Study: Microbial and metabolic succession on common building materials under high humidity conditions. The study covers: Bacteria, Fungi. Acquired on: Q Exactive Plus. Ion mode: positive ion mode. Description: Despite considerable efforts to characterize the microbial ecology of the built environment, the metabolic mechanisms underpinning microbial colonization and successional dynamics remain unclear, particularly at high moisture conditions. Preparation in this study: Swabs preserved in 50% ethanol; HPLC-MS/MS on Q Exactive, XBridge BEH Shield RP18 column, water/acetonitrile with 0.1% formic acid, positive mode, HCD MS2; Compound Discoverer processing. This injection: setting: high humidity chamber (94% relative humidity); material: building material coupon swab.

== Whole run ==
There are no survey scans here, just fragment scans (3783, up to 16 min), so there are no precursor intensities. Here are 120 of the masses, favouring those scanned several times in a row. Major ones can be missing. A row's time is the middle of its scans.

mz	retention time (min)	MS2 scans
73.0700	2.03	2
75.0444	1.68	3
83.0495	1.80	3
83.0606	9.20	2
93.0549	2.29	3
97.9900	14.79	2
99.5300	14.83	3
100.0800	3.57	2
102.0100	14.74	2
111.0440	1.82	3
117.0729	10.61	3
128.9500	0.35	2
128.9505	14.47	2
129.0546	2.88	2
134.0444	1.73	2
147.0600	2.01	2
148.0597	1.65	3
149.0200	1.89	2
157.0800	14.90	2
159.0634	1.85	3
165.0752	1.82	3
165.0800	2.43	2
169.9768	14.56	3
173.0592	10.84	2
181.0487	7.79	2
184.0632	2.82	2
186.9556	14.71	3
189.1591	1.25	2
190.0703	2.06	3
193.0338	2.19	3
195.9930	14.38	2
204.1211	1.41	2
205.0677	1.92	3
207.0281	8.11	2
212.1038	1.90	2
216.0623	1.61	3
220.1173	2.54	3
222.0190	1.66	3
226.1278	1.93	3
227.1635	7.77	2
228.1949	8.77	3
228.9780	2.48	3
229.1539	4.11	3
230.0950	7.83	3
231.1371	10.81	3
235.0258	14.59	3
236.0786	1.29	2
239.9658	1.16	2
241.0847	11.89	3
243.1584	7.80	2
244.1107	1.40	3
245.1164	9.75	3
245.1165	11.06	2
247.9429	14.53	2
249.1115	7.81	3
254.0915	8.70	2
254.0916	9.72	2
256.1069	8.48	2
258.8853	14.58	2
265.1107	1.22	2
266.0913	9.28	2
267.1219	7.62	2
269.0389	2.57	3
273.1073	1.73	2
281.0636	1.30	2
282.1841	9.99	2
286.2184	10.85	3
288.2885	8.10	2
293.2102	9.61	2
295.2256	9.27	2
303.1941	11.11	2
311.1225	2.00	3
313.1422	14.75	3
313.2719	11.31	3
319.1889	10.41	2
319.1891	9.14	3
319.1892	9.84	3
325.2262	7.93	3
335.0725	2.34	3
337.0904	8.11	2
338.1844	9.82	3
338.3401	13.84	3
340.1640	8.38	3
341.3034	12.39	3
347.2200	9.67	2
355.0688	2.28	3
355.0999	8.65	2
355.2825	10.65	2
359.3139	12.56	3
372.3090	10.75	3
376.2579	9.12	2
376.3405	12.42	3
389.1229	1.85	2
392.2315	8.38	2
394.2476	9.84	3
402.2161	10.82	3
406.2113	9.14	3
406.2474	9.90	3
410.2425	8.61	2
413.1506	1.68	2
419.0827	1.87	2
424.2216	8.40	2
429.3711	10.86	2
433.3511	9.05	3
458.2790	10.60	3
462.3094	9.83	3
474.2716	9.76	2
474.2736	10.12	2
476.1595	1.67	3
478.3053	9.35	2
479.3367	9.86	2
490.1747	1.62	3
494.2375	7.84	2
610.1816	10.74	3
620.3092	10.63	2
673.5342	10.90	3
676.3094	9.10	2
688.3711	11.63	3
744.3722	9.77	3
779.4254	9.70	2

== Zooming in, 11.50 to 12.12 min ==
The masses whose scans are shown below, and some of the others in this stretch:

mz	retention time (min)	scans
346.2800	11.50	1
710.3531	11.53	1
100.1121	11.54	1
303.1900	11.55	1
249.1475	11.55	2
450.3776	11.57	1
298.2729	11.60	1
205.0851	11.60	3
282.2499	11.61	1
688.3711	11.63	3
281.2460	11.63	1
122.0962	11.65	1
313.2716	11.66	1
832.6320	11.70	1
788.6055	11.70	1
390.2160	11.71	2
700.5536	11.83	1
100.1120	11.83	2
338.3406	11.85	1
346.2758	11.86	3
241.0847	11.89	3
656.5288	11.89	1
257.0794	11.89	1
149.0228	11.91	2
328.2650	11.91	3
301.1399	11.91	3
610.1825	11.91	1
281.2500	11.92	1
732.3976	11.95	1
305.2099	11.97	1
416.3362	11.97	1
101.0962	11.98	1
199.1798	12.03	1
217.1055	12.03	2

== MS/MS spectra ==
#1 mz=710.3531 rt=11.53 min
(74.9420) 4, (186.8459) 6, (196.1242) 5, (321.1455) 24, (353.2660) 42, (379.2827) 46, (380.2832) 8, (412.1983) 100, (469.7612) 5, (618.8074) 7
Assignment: Ion C43H49N3NaO5+, likely [M+Na]+ of C43H49N3O5; structure open. This ion alone may not settle the call.

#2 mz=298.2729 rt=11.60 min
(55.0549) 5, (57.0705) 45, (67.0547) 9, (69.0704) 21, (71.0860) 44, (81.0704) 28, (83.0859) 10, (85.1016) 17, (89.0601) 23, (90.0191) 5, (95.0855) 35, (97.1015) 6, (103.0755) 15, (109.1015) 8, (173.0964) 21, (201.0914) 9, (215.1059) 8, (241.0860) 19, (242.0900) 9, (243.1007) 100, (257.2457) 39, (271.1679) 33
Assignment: Composition C18H36NO2+; not identified further.

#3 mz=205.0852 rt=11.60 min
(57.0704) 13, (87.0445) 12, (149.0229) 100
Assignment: Composition C12H13O3+; not identified further.

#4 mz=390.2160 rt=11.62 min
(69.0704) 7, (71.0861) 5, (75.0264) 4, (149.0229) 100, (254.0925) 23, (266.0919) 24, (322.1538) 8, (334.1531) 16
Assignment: Mass differences fit C4H8 to 334.1531. Ion C24H28N3O2+, likely [M+H]+ of C24H27N3O2; structure open.

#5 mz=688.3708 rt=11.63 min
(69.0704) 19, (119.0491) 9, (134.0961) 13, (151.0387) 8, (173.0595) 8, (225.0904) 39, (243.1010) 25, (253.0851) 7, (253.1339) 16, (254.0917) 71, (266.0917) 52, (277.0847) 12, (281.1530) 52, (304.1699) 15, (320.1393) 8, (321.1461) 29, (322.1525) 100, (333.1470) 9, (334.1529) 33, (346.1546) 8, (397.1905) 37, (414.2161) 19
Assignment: Tentatively C=CC(C)(C)c1[nH]c2cc(CC=C(C)C)ccc2c1C=C1NC(=O)C2(CC(C=Cc3c(O)cc(CC=C(C)C)c(O)c3C=O)C=CC2C)NC1=O or a related isomer (C43H49N3O5, [M+H]+). Class: Prenol lipids.
Candidates for C43H49N3O5 [M+H]+, with the chance of each:
- C=CC(C)(C)c1[nH]c2cc(CC=C(C)C)ccc2c1C=C1NC(=O)C2(CC(C=Cc3c(O)cc(CC=C(C)C)c(O)c3C=O)C=CC2C)NC1=O: 21%
- Cryptoechinuline B, C=CC(C)(C)c1[nH]c2cc(CC=C(C)C)ccc2c1C=C1NC(=O)C2(CC(C)C=CC2C=Cc2c(O)cc(CC=C(C)C)c(O)c2C=O)NC1=O: 16%
- not listed: 63%

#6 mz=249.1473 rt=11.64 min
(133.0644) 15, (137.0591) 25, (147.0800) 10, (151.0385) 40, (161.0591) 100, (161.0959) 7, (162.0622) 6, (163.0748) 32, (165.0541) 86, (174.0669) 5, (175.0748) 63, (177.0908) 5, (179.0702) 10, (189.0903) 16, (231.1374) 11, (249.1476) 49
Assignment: Composition C15H21O3+; not identified further.

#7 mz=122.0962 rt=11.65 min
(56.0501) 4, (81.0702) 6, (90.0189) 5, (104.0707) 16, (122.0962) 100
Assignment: Tentative composition C8H12N+.

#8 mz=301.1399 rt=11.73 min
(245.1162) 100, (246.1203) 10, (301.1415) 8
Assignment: Tentative composition C16H22NaO4+.

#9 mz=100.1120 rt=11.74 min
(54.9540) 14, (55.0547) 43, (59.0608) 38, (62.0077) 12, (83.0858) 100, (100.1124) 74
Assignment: Composition C6H14N+; not identified further.

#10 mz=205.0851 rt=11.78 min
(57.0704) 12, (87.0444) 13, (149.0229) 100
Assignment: Composition C12H13O3+; not identified further.

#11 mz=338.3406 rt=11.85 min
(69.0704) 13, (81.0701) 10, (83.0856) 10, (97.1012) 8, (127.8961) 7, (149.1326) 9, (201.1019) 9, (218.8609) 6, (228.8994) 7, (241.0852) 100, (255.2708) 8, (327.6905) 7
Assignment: Tentative composition C22H44NO+. Some main peaks are unassigned, so the spectrum may be mixed.

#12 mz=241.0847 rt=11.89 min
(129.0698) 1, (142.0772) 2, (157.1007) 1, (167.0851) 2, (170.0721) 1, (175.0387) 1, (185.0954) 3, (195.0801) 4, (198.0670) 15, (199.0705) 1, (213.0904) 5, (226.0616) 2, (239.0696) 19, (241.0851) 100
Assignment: Mass differences fit CO to 213.0904, CH2O2 to 195.0801, C2H2O3 to 167.0851. Composition C15H13O3+; not identified further.

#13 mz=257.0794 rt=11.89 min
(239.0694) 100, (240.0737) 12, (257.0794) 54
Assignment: Mass differences fit H2O to 239.0694. Tentatively Hydrangenol, O=C1OC(c2ccc(O)cc2)Cc2cccc(O)c21 (C15H12O4, [M+H]+).
Candidates for C15H12O4 [M+H]+, with the chance of each:
- Hydrangenol, O=C1OC(c2ccc(O)cc2)Cc2cccc(O)c21: 61%
- not listed: 39%

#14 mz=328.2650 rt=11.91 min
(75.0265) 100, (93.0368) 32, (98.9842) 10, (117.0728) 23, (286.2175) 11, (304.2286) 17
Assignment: Tentative formulas, best first: C19H38NOS+ 0.32. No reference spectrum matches.

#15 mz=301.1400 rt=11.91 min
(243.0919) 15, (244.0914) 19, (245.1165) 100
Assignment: Composition C16H22NaO4+; not identified further.
Candidates for C16H22O4 [M+Na]+, with the chance of each:
- Dibutyl phthalate, CCCCOC(=O)c1ccccc1C(=O)OCCCC: 19%
- MEHP, CCCCC(CC)COC(=O)c1ccccc1C(=O)O: 7%
- Diisobutyl phthalate, CC(C)COC(=O)c1ccccc1C(=O)OCC(C)C: 3%
- not listed: 71%

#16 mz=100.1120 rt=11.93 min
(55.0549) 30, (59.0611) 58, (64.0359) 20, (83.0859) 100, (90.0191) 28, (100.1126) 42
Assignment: Composition C6H14N+; not identified further.

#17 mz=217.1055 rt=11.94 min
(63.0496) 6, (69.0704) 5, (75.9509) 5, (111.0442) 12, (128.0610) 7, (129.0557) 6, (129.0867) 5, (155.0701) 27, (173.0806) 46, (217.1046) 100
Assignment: Low-mass fragments fit 111.0442 C6H7O2+, 69.0704 C5H9+. Tentative formulas, best first: C10H17O5+ 0.14. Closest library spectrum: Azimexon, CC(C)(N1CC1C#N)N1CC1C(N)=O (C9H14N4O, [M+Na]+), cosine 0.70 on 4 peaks; too weak to name it.

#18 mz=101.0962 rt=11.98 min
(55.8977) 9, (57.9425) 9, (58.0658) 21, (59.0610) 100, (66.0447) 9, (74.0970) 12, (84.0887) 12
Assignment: Low-mass fragments fit 59.0610 C2H7N2+, 58.0658 C3H8N+. No formula scored well. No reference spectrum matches.

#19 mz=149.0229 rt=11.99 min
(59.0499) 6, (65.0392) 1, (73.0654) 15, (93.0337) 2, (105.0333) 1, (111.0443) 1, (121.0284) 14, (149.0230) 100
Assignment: Mass differences fit CO to 121.0284. Composition C8H5O3+; not identified further.

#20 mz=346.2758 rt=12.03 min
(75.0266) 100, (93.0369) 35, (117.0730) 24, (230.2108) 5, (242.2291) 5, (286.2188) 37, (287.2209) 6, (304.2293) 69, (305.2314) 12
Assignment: Mass differences fit C3H6 to 304.2293. Tentative formulas, best first: C19H40NO2S+ 0.19. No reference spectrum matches.

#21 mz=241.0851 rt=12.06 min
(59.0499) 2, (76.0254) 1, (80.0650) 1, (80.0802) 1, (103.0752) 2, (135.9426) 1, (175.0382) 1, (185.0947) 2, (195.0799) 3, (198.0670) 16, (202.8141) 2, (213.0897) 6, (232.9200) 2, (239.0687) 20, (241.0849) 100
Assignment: Mass differences fit CO to 213.0897, CH2O2 to 195.0799. Composition C15H13O3+; not identified further. This scan alone may not settle the call.
Candidates for C15H12O3 [M+H]+, with the chance of each:
- 1-hydroxy-3,5-dimethylxanthen-9-one, Cc1cc(O)c2c(=O)c3cccc(C)c3oc2c1: 4%
- 3-methoxy-5-methylxanthen-9-one, COc1ccc2c(=O)c3cccc(C)c3oc2c1: 4%
- 1-hydroxy-3,6-dimethylxanthen-9-one, Cc1ccc2c(=O)c3c(O)cc(C)cc3oc2c1: 4%
- 3-methoxy-1-methylxanthen-9-one, COc1cc(C)c2c(=O)c3ccccc3oc2c1: 3%
- not listed: 85%

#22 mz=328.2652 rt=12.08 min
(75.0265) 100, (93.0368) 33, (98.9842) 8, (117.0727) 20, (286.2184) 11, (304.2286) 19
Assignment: Mass differences fit C3H6 to 286.2184. Tentative formulas, best first: C19H38NOS+ 0.44. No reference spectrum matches.

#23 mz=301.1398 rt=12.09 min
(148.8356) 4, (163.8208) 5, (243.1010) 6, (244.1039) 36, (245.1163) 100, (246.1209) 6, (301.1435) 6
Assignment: Tentative composition C16H22NaO4+.
Candidates for C16H22O4 [M+Na]+, with the chance of each:
- CCCOCc1cc(C(=O)CC)ccc1OCC1CO1: 12%
- not listed: 88%

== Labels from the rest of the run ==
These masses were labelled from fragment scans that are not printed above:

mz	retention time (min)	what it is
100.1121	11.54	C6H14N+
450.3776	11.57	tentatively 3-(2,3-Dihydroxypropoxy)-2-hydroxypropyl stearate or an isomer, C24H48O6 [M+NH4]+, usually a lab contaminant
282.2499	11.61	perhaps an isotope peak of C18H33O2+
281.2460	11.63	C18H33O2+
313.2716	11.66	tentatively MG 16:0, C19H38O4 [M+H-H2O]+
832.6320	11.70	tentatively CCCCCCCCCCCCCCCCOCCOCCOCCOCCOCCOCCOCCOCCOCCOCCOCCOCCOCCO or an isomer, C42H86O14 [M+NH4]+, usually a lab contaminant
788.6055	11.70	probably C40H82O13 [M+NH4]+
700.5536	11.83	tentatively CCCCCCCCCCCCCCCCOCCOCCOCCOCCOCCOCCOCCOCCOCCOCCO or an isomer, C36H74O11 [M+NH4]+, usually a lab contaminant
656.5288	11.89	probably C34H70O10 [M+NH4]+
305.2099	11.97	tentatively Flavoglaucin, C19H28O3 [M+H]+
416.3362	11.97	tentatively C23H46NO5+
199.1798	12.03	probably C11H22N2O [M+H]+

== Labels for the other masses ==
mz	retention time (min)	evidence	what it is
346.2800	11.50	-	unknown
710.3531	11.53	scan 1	probably C43H49N3O5 [M+Na]+
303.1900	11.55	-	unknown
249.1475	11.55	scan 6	C15H21O3+
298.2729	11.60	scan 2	C18H36NO2+
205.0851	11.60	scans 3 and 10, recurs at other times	C12H13O3+ (perhaps background, or a peak's tail)
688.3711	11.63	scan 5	tentatively C=CC(C)(C)c1[nH]c2cc(CC=C(C)C)ccc2c1C=C1NC(=O)C2(CC(C=Cc3c(O)cc(CC=C(C)C)c(O)c3C=O)C=CC2C)NC1=O or an isomer, C43H49N3O5 [M+H]+
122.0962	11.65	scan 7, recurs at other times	tentatively C8H12N+ (perhaps background, or a peak's tail)
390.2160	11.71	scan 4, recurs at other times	probably C24H27N3O2 [M+H]+ (perhaps background, or a peak's tail)
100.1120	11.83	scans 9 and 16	C6H14N+
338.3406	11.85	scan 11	tentatively C22H44NO+ (the spectrum may be mixed)
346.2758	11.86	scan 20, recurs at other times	unknown (perhaps background, or a peak's tail)
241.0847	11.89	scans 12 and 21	C15H13O3+
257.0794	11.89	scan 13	tentatively Hydrangenol, C15H12O4 [M+H]+
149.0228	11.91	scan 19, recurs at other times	probably C8H5O3+ (perhaps background, or a peak's tail)
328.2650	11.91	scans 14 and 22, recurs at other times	unknown (perhaps background, or a peak's tail)
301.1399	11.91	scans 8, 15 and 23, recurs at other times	tentatively C16H22NaO4+ (perhaps background, or a peak's tail)
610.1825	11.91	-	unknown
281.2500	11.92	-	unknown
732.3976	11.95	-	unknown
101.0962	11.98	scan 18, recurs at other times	unknown (perhaps background, or a peak's tail)
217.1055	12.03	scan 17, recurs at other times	unknown (perhaps background, or a peak's tail)